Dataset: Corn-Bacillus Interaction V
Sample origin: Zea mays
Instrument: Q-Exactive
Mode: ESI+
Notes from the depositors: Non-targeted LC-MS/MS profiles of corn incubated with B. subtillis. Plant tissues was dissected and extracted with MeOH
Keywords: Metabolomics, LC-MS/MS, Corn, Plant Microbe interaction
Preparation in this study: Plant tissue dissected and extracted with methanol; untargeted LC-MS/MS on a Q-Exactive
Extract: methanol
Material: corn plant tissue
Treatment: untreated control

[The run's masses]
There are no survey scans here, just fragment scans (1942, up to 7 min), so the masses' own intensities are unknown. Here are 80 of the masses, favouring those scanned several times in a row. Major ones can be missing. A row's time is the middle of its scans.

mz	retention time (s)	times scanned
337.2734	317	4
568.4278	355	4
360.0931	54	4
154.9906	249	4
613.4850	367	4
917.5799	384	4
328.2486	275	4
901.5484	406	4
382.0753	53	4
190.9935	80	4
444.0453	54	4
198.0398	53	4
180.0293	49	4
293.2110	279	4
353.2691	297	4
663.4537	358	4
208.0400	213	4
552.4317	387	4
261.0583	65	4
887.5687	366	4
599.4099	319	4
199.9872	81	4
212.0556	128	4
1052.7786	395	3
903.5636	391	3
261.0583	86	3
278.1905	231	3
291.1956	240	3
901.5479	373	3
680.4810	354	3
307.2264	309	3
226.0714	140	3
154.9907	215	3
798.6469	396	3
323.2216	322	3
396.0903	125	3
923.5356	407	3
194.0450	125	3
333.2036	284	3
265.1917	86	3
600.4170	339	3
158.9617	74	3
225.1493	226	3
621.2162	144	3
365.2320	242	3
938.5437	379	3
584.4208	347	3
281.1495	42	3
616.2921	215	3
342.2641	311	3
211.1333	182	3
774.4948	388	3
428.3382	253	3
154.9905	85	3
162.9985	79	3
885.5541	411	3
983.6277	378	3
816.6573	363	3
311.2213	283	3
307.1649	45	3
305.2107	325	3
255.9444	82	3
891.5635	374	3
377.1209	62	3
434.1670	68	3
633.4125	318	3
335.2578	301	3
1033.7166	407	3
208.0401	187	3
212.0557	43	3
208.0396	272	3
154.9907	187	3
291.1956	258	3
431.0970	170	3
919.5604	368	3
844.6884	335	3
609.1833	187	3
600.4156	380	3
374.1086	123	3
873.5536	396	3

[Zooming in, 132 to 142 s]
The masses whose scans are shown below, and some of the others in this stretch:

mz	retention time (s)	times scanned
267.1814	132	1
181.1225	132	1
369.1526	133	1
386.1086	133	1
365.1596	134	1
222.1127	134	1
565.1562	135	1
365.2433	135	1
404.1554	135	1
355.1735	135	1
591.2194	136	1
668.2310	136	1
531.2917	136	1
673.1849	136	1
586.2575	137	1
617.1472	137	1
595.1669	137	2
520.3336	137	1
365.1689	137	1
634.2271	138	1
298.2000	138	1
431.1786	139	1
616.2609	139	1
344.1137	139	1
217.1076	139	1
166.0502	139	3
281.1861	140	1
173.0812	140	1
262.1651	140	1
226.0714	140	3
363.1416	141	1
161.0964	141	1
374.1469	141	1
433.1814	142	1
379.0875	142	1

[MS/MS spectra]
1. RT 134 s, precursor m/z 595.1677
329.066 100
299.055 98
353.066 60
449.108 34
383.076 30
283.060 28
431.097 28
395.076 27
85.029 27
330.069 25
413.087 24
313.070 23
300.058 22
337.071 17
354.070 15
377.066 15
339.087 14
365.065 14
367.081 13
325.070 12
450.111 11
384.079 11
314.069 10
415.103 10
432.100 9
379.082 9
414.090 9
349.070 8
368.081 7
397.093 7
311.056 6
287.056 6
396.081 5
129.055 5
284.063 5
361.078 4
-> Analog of isovitexin 2''-O-rhamnoside (CC1OC(OC2C(c3c(O)cc4oc(-c5ccc(O)cc5)cc(=O)c4c3O)OC(CO)C(O)C2O)C(O)C(O)C1O); mass difference +15.9949, +O. 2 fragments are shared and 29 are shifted. That gives C27H30O15 ([M+H]+). Likely change: an extra oxygen (hydroxylated or oxidized form). The formula is firmer than the structure.
Annotated peaks:
m/z 449.108 C21H21O11+
m/z 431.097 C21H19O10+
m/z 415.103 C21H19O9+
m/z 413.087 C21H17O9+
m/z 397.093 C21H17O8+
m/z 383.076 C20H15O8+
m/z 367.081 C20H15O7+
m/z 361.078 C14H17O11+
m/z 353.066 C19H13O7+
m/z 339.087 C19H15O6+
m/z 337.071 C19H13O6+
m/z 329.066 C17H13O7+
m/z 325.070 C18H13O6+
m/z 313.070 C17H13O6+
m/z 311.056 C17H11O6+
m/z 299.055 C16H11O6+
m/z 287.056 C15H11O6+
m/z 283.060 C16H11O5+
m/z 129.055 C6H9O3+
m/z 85.029 C4H5O2+

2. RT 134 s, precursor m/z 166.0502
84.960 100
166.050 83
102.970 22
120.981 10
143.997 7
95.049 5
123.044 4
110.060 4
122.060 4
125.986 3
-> The ion is C8H8NO3+. Possibly formed in the source. Some main peaks are unassigned, so the spectrum may be mixed.

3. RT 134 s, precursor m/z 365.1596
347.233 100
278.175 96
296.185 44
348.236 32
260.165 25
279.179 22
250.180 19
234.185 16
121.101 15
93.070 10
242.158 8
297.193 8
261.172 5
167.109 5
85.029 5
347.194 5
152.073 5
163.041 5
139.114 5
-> Fragments with one fitting formula: 121.101 C9H13+, 93.070 C7H9+, 85.029 C4H5O2+. No formula scored well. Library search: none.

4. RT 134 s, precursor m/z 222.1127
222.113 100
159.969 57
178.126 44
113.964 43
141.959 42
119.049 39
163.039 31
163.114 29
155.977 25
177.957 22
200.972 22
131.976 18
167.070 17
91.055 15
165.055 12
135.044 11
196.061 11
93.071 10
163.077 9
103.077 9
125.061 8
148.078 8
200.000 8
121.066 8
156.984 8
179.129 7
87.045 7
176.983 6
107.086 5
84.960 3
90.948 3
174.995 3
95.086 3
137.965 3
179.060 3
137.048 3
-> The ion is C12H16NO3+. A better scan would help confirm this.

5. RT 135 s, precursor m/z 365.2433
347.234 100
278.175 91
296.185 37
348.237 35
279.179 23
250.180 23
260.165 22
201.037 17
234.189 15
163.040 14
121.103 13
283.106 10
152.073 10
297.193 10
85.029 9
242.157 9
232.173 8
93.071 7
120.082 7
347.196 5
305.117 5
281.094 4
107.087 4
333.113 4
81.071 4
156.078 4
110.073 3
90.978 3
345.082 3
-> The ion is C20H33N2O4+.
Annotated peaks:
m/z 347.234 C20H31N2O3+
m/z 296.185 C16H26NO4+
m/z 278.175 C16H24NO3+
m/z 260.165 C16H22NO2+
m/z 250.180 C15H24NO2+
m/z 163.040 C9H7O3+
m/z 93.071 C7H9+
m/z 85.029 C4H5O2+

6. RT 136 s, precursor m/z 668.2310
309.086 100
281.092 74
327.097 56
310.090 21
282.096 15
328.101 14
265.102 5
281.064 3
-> Ranked ion formulas (unconfirmed): C29H38N3O15+ 0.15. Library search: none.

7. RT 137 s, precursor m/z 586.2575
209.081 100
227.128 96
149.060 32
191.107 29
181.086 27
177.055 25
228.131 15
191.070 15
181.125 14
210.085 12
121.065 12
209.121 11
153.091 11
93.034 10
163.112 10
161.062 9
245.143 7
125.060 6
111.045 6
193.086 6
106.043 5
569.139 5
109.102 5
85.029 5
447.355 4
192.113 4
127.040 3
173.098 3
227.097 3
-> Fragments with one fitting formula: 163.112 C11H15O+, 125.060 C7H9O2+, 121.065 C8H9O+, 93.034 C6H5O+. No formula scored well. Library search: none.

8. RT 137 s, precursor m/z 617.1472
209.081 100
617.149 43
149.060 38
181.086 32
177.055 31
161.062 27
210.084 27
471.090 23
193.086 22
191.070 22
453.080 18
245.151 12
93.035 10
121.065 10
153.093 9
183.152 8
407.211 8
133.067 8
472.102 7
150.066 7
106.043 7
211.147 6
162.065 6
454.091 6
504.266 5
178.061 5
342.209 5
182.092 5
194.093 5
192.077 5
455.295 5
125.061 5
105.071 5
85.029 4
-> Elutes with scan 1, and together they fit one molecule, C27H30O15, as [M+H]+ there and [M+Na]+ here. [M+Na]+ of C27H30O15; probably 2''-O-rhamnosylisoorietin, CC1OC(OC2C(c3c(O)cc4oc(-c5ccc(O)c(O)c5)cc(=O)c4c3O)OC(CO)C(O)C2O)C(O)C(O)C1O or a near isomer.
Annotated peaks:
m/z 617.149 C27H30NaO15+ (precursor)
m/z 471.090 C21H20NaO11+
m/z 453.080 C21H18NaO10+
m/z 245.151 C14H22NaO2+
m/z 211.147 C16H19+
m/z 209.081 C11H13O4+
m/z 193.086 C11H13O3+
m/z 191.070 C11H11O3+
m/z 181.086 C10H13O3+
m/z 177.055 C10H9O3+
m/z 149.060 C9H9O2+
m/z 121.065 C8H9O+
m/z 105.071 C8H9+

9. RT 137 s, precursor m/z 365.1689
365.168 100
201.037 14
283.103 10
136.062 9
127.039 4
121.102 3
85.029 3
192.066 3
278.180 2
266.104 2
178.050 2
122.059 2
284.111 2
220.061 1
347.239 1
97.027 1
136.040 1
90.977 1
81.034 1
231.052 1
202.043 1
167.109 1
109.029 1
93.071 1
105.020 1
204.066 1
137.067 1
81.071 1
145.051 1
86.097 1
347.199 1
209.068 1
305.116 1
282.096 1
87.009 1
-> Fragments with one fitting formula: 136.062 C5H6N5+, 127.039 C6H7O3+, 121.102 C9H13+, 85.029 C4H5O2+, 81.034 C5H5O+. Commonly read as 136.062 (protonated adenine), though other structures fit. No formula scored well. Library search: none.

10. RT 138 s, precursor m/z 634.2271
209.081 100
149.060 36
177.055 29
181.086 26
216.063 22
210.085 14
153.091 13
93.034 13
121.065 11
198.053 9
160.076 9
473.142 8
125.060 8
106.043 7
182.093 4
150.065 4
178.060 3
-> Fragments with one fitting formula: 125.060 C7H9O2+, 121.065 C8H9O+, 93.034 C6H5O+. No formula scored well. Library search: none.

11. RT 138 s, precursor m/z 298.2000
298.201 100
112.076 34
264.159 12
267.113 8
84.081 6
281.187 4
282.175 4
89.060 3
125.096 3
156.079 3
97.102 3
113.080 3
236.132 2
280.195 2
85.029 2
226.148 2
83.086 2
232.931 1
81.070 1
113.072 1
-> Ion formula probably C16H28NO4+.
Annotated peaks:
m/z 298.201 C16H28NO4+ (precursor)
m/z 264.159 C15H22NO3+
m/z 125.096 C8H13O+
m/z 112.076 C6H10NO+
m/z 85.029 C4H5O2+
m/z 84.081 C5H10N+
m/z 83.086 C6H11+

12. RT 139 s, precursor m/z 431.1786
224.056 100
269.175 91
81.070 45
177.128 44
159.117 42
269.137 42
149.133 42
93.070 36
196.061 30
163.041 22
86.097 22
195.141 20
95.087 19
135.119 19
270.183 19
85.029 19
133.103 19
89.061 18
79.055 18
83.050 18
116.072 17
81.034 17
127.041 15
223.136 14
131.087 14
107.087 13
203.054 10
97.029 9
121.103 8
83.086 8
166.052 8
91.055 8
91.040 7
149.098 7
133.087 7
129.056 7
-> Fragments with one fitting formula: 159.117 C12H15+, 149.133 C11H17+, 97.029 C5H5O2+, 93.070 C7H9+, 91.055 C7H7+, 91.040 C3H7O3+, 85.029 C4H5O2+, 83.086 C6H11+, 81.070 C6H9+. No formula scored well. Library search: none.

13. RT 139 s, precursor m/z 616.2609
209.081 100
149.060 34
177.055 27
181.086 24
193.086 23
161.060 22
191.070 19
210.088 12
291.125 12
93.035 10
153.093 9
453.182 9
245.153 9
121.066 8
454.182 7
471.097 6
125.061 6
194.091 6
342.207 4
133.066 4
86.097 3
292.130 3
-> [M+NH4]+ of C28H38O14; a weak lead is COc1cc(C=CCO)cc(OC)c1OC(CO)C(O)c1cc(OC)c(OC2OC(CO)C(O)C(O)C2O)c(OC)c1 or something close to it. Likely class: Lignan glycosides.
Annotated peaks:
m/z 342.207 C21H28NO3+
m/z 291.125 C19H17NO2+•
m/z 245.153 C16H21O2+
m/z 210.088 C11H14O4+•
m/z 209.081 C11H13O4+
m/z 193.086 C11H13O3+
m/z 191.070 C11H11O3+
m/z 181.086 C10H13O3+
m/z 177.055 C10H9O3+
m/z 161.060 C10H9O2+
m/z 149.060 C9H9O2+
m/z 93.035 C6H5O+
Chance of each structure for C28H38O14 [M+NH4]+:
COc1cc(C=CCO)cc(OC)c1OC(CO)C(O)c1cc(OC)c(OC2OC(CO)C(O)C(O)C2O)c(OC)c1: 0.11
COc1cc(C(O)C(COC2OC(CO)C(O)C(O)C2O)Oc2c(OC)cc(C=CCO)cc2OC)cc(OC)c1O: 0.09
COc1cc(C(O)C(CO)Oc2c(OC)cc(C=CCOC3OC(CO)C(O)C(O)C3O)cc2OC)cc(OC)c1O: 0.04
COc1cc(C(O)C(COC2C(O)OC(CO)C(O)C2O)Oc2c(OC)cc(C=CCO)cc2OC)cc(OC)c1O: 0.03
none of these: 0.73

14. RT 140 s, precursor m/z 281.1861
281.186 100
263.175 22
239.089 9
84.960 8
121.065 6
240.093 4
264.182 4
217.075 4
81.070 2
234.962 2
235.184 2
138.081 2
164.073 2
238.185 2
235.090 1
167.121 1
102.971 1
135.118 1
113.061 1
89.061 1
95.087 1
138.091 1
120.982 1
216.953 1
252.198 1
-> Ion C15H25N2O3+, likely [M+H]+ of C15H24N2O3; structure open.
Annotated peaks:
m/z 281.186 C15H25N2O3+ (precursor)
m/z 264.182 C15H24N2O2+•
m/z 263.175 C15H23N2O2+
m/z 121.065 C8H9O+
m/z 95.087 C7H11+
m/z 81.070 C6H9+

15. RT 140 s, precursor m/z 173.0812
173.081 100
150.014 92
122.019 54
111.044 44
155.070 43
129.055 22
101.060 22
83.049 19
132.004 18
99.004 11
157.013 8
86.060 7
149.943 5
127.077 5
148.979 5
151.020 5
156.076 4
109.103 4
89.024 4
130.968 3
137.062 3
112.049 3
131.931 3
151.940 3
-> The ion is C8H13O4+. Possibly formed in the source.

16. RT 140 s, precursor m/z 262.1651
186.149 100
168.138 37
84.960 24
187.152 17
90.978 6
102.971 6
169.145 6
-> Fragments with one fitting formula: 168.138 C10H18NO+. Ranked ion formulas (unconfirmed): C12H24NO5+ 0.38. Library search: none.

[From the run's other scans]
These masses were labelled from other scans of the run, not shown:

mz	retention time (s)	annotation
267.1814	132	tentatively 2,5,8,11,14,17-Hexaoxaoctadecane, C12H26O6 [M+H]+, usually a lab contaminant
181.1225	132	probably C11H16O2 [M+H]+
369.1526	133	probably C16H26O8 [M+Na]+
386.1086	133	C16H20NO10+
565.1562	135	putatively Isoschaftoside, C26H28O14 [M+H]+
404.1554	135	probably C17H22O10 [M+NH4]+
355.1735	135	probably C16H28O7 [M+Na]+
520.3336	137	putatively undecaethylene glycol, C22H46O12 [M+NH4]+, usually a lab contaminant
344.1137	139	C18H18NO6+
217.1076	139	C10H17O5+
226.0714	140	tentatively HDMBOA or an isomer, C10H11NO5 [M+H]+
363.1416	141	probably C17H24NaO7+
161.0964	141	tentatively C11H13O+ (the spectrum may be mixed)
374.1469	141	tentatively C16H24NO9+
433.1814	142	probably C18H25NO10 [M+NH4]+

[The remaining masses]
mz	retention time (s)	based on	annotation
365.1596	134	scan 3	unlabelled
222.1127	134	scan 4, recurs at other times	probably C12H16NO3+ (perhaps background, or a peak's tail)
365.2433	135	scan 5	C20H33N2O4+
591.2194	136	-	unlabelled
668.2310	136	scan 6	unlabelled
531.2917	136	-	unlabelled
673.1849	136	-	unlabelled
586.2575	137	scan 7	unlabelled
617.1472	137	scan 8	likely 2''-O-rhamnosylisoorietin or an isomer, C27H30O15 [M+Na]+
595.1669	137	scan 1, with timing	probably [M+H]+ of the molecule that gives 617.1472 (likely 2''-O-rhamnosylisoorietin or an isomer)
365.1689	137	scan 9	unlabelled
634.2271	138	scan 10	unlabelled
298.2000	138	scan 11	tentatively C16H28NO4+
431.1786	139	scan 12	unlabelled
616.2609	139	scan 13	tentatively COc1cc(C=CCO)cc(OC)c1OC(CO)C(O)c1cc(OC)c(OC2OC(CO)C(O)C(O)C2O)c(OC)c1 or an isomer, C28H38O14 [M+NH4]+
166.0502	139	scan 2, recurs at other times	probably C8H8NO3+ (the spectrum may be mixed) (perhaps background, or a peak's tail)
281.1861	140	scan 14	probably C15H24N2O3 [M+H]+
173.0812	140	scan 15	probably C8H13O4+
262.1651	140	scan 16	unlabelled
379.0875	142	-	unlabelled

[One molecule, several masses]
- At 137 s, 2 masses probably come from one molecule, likely 2''-O-rhamnosylisoorietin or an isomer (C27H30O15): 617.1472 [M+Na]+ and 595.1669 [M+H]+.